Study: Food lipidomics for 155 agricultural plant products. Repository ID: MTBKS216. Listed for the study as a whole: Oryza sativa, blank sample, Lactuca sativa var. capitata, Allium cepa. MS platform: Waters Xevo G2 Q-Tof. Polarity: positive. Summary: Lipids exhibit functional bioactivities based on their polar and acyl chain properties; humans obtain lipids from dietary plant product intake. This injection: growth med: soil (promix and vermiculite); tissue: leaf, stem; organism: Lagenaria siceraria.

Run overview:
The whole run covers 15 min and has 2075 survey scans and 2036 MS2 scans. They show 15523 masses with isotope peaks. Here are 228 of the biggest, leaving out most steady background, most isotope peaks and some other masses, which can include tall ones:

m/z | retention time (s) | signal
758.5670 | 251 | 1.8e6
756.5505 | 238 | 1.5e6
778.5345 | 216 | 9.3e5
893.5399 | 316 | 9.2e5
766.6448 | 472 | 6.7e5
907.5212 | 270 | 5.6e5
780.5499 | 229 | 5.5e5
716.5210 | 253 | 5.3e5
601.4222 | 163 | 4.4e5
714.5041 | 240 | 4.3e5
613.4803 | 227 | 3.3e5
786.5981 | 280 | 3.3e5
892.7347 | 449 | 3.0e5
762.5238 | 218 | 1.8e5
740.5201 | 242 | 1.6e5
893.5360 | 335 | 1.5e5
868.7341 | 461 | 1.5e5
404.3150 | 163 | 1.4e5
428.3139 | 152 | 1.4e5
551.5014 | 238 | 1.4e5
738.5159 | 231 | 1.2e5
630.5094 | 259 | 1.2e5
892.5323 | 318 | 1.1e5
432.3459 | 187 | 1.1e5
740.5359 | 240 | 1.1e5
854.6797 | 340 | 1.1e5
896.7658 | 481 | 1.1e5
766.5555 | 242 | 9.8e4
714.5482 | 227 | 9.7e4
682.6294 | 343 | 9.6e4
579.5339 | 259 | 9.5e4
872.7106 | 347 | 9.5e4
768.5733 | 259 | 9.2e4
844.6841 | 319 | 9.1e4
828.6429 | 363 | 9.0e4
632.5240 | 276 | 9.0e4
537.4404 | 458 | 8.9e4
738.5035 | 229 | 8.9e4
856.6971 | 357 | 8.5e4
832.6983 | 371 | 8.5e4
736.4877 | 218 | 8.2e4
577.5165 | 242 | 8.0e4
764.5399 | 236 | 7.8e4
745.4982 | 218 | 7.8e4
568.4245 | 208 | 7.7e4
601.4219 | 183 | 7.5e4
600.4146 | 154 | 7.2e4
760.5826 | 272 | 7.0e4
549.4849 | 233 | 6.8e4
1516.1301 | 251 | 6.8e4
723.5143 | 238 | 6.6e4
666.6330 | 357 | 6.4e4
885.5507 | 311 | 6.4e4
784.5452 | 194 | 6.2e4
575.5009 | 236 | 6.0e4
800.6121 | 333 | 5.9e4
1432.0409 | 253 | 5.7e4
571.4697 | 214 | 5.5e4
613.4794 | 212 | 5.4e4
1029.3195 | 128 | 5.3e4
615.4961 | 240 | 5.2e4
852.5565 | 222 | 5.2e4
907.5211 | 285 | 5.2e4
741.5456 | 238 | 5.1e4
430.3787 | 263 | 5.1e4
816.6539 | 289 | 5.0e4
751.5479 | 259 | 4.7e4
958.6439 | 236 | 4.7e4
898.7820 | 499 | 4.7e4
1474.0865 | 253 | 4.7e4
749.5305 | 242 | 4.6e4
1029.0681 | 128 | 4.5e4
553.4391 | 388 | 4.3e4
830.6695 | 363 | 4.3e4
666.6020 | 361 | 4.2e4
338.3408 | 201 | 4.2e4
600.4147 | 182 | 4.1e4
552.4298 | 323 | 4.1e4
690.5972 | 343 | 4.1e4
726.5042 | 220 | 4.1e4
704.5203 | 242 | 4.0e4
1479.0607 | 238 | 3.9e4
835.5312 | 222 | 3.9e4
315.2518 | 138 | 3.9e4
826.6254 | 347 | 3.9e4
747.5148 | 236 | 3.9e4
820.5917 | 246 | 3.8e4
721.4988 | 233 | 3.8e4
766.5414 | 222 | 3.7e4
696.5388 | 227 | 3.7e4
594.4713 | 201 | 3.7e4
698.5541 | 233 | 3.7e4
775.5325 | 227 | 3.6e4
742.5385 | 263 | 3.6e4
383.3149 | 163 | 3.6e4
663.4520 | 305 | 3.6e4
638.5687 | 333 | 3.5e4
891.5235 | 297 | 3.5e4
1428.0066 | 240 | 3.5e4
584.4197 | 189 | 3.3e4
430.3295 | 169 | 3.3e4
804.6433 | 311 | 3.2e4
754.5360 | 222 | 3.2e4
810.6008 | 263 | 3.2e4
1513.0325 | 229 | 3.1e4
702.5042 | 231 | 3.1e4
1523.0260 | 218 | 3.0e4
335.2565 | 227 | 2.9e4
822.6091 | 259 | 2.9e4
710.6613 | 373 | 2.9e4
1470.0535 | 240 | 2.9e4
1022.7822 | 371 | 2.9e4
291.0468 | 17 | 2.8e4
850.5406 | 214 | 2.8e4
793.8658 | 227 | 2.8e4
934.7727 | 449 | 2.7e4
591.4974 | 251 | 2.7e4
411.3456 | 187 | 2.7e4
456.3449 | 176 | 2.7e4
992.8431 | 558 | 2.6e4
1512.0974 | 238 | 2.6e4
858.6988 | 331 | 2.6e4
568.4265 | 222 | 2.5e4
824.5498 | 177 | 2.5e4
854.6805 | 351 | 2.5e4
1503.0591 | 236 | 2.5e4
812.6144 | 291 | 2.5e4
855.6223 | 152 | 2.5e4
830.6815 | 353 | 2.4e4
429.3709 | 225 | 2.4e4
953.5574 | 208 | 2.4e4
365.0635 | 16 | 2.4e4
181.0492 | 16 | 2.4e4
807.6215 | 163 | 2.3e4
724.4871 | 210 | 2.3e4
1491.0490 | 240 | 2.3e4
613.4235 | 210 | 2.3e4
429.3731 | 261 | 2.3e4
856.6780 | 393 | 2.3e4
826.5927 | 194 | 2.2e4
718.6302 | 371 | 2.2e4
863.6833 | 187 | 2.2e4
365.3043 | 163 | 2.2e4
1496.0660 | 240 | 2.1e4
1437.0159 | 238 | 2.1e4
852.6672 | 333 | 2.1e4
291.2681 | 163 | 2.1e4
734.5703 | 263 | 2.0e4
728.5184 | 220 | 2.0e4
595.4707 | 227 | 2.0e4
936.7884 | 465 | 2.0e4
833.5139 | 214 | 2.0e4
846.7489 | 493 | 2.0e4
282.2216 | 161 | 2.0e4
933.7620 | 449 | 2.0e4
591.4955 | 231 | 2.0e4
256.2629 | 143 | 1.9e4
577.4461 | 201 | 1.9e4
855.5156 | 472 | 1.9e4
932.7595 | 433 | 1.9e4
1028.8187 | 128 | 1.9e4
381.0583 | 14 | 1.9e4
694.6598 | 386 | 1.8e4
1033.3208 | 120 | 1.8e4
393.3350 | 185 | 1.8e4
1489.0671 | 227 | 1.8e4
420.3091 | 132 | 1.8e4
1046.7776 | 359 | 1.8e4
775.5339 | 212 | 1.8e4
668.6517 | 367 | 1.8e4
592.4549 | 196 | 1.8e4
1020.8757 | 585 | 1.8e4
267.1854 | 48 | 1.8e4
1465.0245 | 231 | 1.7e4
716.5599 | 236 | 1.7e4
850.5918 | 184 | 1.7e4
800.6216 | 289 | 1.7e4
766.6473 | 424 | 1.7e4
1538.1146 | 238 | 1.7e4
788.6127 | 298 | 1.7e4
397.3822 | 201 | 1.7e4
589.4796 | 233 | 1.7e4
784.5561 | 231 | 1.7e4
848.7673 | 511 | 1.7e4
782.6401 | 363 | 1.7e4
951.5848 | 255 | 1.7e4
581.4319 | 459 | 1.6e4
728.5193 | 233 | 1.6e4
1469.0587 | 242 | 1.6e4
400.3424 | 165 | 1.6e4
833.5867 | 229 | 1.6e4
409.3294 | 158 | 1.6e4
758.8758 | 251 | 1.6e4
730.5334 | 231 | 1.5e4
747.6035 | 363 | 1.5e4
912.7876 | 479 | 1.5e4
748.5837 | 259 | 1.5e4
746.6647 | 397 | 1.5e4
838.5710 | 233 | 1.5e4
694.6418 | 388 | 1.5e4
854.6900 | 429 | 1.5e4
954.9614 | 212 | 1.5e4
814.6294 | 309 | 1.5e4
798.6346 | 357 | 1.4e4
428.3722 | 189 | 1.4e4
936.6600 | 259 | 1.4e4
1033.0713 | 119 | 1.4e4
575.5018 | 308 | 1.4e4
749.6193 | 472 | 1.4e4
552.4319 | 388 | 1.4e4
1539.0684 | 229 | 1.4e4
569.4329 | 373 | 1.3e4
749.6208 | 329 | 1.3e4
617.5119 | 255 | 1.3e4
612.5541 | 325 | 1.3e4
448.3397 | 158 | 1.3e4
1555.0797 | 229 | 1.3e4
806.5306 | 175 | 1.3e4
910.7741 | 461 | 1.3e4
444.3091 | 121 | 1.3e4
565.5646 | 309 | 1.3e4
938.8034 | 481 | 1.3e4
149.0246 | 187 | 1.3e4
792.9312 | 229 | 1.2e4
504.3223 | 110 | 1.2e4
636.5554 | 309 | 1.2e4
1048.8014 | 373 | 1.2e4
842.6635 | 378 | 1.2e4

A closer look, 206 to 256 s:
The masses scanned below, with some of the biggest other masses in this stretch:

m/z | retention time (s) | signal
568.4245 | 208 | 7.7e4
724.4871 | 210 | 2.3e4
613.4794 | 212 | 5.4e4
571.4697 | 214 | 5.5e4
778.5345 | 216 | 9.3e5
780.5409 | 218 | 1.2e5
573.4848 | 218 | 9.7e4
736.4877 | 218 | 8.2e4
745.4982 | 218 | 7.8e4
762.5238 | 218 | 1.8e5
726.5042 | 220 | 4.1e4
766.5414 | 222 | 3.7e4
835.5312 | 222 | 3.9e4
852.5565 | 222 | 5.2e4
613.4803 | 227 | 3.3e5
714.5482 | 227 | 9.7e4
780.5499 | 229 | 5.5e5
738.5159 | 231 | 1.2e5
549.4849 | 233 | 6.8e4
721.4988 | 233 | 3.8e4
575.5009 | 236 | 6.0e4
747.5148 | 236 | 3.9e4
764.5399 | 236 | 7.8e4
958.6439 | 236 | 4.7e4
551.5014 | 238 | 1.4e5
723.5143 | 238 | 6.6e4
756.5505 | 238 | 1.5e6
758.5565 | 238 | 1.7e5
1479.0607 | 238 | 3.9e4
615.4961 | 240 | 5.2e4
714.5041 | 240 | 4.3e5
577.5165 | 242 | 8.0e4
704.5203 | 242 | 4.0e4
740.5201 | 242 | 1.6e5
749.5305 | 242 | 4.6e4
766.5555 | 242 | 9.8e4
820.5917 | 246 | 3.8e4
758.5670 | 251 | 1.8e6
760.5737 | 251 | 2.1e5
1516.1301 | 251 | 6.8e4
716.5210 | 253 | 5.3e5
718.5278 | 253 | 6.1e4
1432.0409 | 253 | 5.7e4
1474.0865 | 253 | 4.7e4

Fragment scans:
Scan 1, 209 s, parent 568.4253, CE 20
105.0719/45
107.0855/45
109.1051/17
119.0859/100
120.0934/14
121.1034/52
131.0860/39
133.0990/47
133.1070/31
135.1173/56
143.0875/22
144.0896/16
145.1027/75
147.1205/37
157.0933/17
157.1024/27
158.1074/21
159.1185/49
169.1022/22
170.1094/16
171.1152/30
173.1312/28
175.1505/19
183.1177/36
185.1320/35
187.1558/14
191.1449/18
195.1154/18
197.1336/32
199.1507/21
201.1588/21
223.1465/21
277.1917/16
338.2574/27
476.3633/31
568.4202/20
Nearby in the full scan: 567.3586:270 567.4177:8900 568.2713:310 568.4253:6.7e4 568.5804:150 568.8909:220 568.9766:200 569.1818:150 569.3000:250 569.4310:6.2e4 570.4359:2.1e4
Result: Low-mass fragments fit 169.1022 C13H13+, 157.1024 C12H13+, 135.1173 C10H15+, 131.0860 C10H11+, 119.0859 C9H11+, 107.0855 C8H11+.

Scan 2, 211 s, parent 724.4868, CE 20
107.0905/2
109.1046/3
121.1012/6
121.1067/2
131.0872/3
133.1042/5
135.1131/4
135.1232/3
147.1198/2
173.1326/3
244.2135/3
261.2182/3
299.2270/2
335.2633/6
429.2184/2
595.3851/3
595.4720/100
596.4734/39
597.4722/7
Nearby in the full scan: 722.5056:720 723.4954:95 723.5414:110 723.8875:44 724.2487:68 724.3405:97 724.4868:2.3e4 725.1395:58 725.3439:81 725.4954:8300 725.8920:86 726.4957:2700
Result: Composition C40H71NO8P+; not identified further.

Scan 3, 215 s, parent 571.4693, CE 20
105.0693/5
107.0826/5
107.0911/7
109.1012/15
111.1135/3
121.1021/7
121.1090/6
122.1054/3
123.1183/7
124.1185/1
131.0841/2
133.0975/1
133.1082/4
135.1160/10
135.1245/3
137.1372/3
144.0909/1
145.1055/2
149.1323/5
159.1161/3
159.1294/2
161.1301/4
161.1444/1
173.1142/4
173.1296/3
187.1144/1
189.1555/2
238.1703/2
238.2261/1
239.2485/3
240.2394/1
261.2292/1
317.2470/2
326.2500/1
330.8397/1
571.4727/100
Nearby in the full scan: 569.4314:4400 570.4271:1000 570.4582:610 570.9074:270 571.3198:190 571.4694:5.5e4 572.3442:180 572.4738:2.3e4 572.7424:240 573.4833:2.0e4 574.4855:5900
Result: Best ion formula, uncertain: C37H63O4+.

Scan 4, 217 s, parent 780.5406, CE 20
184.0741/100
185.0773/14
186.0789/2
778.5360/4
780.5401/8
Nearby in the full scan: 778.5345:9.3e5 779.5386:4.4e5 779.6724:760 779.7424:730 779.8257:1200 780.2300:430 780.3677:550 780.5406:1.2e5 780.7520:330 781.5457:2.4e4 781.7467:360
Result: Probably PC 36:6, C44H76NO8P, as [M+H]+. The selected precursor is its M+2 isotope peak.

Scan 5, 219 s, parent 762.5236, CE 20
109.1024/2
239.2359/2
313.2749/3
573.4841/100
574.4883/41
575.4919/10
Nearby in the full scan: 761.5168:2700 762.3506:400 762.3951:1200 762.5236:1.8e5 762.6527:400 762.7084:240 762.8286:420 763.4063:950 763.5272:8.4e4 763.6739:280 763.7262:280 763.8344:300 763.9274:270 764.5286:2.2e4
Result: Level 3: PG 34:3 | C40H73O10P | [M+NH4]+. Only the total of carbons and double bonds is known.

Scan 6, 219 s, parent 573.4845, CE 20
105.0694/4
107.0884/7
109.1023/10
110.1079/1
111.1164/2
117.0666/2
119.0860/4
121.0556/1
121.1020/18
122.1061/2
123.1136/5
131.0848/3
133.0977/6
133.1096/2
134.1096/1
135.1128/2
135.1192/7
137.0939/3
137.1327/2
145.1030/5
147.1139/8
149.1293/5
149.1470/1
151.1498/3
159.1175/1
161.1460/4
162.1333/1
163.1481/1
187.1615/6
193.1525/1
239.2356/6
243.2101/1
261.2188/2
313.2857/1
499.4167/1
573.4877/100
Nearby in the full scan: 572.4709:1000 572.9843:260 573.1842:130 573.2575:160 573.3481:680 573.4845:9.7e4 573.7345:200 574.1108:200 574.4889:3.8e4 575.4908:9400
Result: Comes out with scan 5, whose fragments include this mass, so it may be a piece formed before the scan. Going by this scan only: Best ion formula, uncertain: C37H65O4+.

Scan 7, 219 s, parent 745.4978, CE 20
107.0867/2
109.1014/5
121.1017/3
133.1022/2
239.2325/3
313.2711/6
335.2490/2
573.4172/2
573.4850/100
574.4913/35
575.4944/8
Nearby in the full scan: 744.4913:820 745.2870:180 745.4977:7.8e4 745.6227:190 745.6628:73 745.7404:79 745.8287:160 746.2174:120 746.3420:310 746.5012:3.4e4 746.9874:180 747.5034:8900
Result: Comes out with scan 5, and together they fit one molecule, C40H73O10P, as [M+NH4]+ there and [M+H]+ here. That would make the ion C40H74O10P+.

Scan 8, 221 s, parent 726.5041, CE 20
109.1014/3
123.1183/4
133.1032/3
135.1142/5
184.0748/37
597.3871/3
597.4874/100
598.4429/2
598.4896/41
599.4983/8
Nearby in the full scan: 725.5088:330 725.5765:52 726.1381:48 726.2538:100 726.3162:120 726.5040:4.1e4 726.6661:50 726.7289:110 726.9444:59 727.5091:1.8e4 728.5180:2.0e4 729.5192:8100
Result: Composition C40H73NO8P+; not identified further.

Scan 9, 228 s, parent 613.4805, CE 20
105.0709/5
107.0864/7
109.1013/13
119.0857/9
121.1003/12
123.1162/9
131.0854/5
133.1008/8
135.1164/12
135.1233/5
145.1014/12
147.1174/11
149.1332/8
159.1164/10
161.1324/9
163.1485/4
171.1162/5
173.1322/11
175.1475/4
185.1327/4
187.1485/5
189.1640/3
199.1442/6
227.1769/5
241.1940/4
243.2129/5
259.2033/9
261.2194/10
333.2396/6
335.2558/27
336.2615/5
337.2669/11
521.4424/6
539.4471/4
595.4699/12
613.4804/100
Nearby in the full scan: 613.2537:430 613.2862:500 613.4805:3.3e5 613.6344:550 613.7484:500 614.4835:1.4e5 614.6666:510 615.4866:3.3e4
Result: Composition C39H65O5+; not identified further.
Annotated peaks:
613.4804 precursor
595.4699 C39H63O4+ (H2O lost)
539.4471 C36H59O3+ (C3H6O2 lost)
189.1640 C14H21+
187.1485 C14H19+
185.1327 C14H17+
175.1475 C13H19+
173.1322 C13H17+
171.1162 C13H15+
163.1485 C12H19+
161.1324 C12H17+
159.1164 C12H15+
149.1332 C11H17+
147.1174 C11H15+
145.1014 C11H13+
135.1164 C10H15+
133.1008 C10H13+
131.0854 C10H11+
123.1162 C9H15+
119.0857 C9H11+
109.1013 C8H13+
107.0864 C8H11+
105.0709 C8H9+

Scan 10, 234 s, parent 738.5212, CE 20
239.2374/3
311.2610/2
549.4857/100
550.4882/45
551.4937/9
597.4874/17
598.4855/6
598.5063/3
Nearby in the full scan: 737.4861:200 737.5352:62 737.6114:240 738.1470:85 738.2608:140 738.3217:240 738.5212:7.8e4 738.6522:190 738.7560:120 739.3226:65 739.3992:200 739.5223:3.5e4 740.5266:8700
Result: Lipid: PG 32:1 (C38H73O10P, [M+NH4]+). Sum composition; the individual chains are not resolved.
Annotated peaks:
598.4855 C31H69NO7P+
597.4874 C32H70O7P+
549.4857 C35H65O4+

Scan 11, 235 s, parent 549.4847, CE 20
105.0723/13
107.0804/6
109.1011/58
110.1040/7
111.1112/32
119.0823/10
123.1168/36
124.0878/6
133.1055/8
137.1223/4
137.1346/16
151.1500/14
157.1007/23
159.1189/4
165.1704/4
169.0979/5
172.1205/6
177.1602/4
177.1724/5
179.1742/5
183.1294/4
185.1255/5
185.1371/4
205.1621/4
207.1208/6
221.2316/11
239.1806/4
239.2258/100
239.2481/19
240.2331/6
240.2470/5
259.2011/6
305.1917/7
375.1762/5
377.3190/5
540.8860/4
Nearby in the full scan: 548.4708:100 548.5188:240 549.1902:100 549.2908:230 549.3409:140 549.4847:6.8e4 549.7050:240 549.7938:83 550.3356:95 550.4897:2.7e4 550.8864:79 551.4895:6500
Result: Appears at about the same time as scan 10, which has this ion among its fragments, so it may be a piece broken off in the ion source. From this scan alone: Best ion formula, uncertain: C35H65O4+. A better scan would help confirm this.

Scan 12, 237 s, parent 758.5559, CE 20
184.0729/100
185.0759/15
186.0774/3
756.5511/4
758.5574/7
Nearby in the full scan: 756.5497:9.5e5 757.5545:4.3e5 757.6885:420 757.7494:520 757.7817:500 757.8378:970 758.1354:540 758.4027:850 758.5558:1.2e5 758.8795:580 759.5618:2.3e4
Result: Probably PC 34:3, C42H78NO8P, as [M+H]+. The selected precursor is its M+2 isotope peak.

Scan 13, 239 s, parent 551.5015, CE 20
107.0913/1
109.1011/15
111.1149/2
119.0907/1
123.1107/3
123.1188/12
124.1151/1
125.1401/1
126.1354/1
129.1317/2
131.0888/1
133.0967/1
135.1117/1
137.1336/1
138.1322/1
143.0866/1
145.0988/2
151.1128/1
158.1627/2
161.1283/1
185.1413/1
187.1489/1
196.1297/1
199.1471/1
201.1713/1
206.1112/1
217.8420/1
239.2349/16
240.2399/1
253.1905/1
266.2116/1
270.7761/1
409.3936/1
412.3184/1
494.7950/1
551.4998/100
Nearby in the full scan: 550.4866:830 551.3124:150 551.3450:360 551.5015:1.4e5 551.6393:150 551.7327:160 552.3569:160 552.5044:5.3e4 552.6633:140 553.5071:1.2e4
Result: Low-mass fragments fit 143.0866 C11H11+, 137.1336 C10H17+, 133.0967 C5H13N2O2+, 109.1011 C8H13+.

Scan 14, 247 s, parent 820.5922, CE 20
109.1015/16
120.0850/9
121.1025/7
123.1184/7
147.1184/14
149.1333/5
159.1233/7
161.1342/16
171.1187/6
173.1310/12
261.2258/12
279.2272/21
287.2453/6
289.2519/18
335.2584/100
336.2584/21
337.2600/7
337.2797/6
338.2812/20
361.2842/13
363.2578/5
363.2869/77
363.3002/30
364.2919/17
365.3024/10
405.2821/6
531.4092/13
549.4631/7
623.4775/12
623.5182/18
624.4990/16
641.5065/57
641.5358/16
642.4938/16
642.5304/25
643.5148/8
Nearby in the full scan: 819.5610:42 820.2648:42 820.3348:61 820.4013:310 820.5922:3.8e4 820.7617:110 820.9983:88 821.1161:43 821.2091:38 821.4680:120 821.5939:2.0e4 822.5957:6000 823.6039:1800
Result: Low-mass fragments fit 149.1333 C11H17+, 109.1015 C8H13+.

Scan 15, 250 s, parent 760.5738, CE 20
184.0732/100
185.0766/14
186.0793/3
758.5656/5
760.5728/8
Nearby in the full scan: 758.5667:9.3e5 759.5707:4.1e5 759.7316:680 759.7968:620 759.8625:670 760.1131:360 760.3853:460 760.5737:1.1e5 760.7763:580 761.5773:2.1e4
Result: Probably PC 34:2, C42H80NO8P, as [M+H]+. The selected precursor is its M+2 isotope peak.

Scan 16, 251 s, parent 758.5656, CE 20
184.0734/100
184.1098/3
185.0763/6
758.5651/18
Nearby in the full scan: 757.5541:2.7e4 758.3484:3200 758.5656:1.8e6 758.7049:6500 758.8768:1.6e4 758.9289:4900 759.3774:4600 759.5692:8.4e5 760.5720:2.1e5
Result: Level 3: PC 34:2 | C42H80NO8P | [M+H]+. Only the total of carbons and double bonds is known.
Annotated peaks:
758.5651 precursor
184.0734 C5H15NO4P+

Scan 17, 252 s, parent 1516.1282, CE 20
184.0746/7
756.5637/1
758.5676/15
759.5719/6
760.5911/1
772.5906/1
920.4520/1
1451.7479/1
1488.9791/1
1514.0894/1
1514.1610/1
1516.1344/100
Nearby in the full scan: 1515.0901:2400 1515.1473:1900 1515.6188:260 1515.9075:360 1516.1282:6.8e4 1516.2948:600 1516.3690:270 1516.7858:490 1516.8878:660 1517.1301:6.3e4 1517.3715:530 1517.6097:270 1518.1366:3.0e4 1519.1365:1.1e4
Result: Elutes with scan 16, and together they fit one molecule, C42H80NO8P, as [M+H]+ there and [2M+H]+ here. So this ion is probably C84H161N2O16P2+.

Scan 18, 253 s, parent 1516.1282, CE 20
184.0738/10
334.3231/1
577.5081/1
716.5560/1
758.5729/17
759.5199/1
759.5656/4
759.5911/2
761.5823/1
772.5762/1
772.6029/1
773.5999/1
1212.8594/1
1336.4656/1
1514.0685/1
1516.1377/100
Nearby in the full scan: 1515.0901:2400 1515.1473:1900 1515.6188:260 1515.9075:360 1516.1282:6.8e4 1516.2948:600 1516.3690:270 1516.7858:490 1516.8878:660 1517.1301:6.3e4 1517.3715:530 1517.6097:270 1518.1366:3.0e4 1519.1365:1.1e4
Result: Appears at about the same time as scan 16, and together they fit one molecule, C42H80NO8P, as [M+H]+ there and [2M+H]+ here. That would make the ion C84H161N2O16P2+.

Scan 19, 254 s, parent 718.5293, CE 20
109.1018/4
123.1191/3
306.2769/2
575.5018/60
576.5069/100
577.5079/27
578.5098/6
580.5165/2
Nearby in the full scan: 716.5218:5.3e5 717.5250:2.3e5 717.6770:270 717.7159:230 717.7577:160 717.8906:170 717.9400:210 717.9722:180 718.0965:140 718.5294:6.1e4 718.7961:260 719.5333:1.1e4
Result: Best ion formula, uncertain: C39H75NO8P+. The selected precursor is its M+2 isotope peak.

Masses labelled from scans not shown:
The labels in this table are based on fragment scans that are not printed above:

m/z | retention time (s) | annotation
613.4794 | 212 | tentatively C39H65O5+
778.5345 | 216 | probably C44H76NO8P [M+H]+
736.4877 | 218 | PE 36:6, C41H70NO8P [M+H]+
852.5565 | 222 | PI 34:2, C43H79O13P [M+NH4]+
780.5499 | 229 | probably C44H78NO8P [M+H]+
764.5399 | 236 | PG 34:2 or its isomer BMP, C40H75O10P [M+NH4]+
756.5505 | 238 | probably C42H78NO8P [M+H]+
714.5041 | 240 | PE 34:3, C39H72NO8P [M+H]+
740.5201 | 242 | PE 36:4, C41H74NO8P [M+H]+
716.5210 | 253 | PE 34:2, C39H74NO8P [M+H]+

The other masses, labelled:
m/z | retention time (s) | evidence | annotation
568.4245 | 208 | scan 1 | unlabelled
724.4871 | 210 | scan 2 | probably C40H71NO8P+
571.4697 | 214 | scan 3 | tentatively C37H63O4+
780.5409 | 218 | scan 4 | perhaps an isotope peak of C44H77NO8P+
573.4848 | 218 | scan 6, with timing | C37H65O4+, probably an in-source fragment of the molecule that gives 762.5238 (PG 34:3 or its isomer BMP)
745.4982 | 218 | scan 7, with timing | probably [M+H]+ of the molecule that gives 762.5238 (PG 34:3 or its isomer BMP)
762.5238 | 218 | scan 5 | PG 34:3 or its isomer BMP, C40H73O10P [M+NH4]+
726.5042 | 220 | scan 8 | probably C40H73NO8P+
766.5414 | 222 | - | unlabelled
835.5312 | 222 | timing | probably [M+H]+ of the molecule that gives 852.5565 (PI 34:2)
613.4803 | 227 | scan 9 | C39H65O5+
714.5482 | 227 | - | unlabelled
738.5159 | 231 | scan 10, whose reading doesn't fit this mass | unlabelled
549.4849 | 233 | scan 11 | tentatively C35H65O4+
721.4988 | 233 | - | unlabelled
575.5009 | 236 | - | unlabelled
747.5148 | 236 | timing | probably [M+H]+ of the molecule that gives 764.5399 (PG 34:2 or its isomer BMP)
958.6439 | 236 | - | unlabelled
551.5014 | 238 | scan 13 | unlabelled
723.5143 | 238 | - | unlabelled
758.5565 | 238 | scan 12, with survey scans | probably an isotope peak of 756.5505
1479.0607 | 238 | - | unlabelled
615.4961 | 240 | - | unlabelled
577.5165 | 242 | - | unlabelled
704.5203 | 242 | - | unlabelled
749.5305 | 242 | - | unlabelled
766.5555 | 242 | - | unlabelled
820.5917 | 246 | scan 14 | unlabelled
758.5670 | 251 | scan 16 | PC 34:2, C42H80NO8P [M+H]+
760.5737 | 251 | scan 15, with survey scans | probably an isotope peak of 758.5670
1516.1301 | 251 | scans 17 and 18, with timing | probably [2M+H]+ of the molecule that gives 758.5670 (PC 34:2)
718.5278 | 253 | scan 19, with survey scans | probably an isotope peak of 716.5210
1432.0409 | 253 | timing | probably [2M+H]+ of the molecule that gives 716.5210 (PE 34:2)
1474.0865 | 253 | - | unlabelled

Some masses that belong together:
- At 218 s, 3 masses probably come from one molecule, PG 34:3 or its isomer BMP (C40H73O10P): 762.5238 [M+NH4]+, 745.4982 [M+H]+ and 573.4848 fragment.
- At 222 s, 2 masses probably come from one molecule, PI 34:2 (C43H79O13P): 852.5565 [M+NH4]+ and 835.5312 [M+H]+.
- At 236 s, 2 masses probably come from one molecule, PG 34:2 or its isomer BMP (C40H75O10P): 764.5399 [M+NH4]+ and 747.5148 [M+H]+.
- At 251 s, 2 masses probably come from one molecule, PC 34:2 (C42H80NO8P): 758.5670 [M+H]+ and 1516.1301 [2M+H]+.
- At 253 s, 2 masses probably come from one molecule, PE 34:2 (C39H74NO8P): 716.5210 [M+H]+ and 1432.0409 [2M+H]+.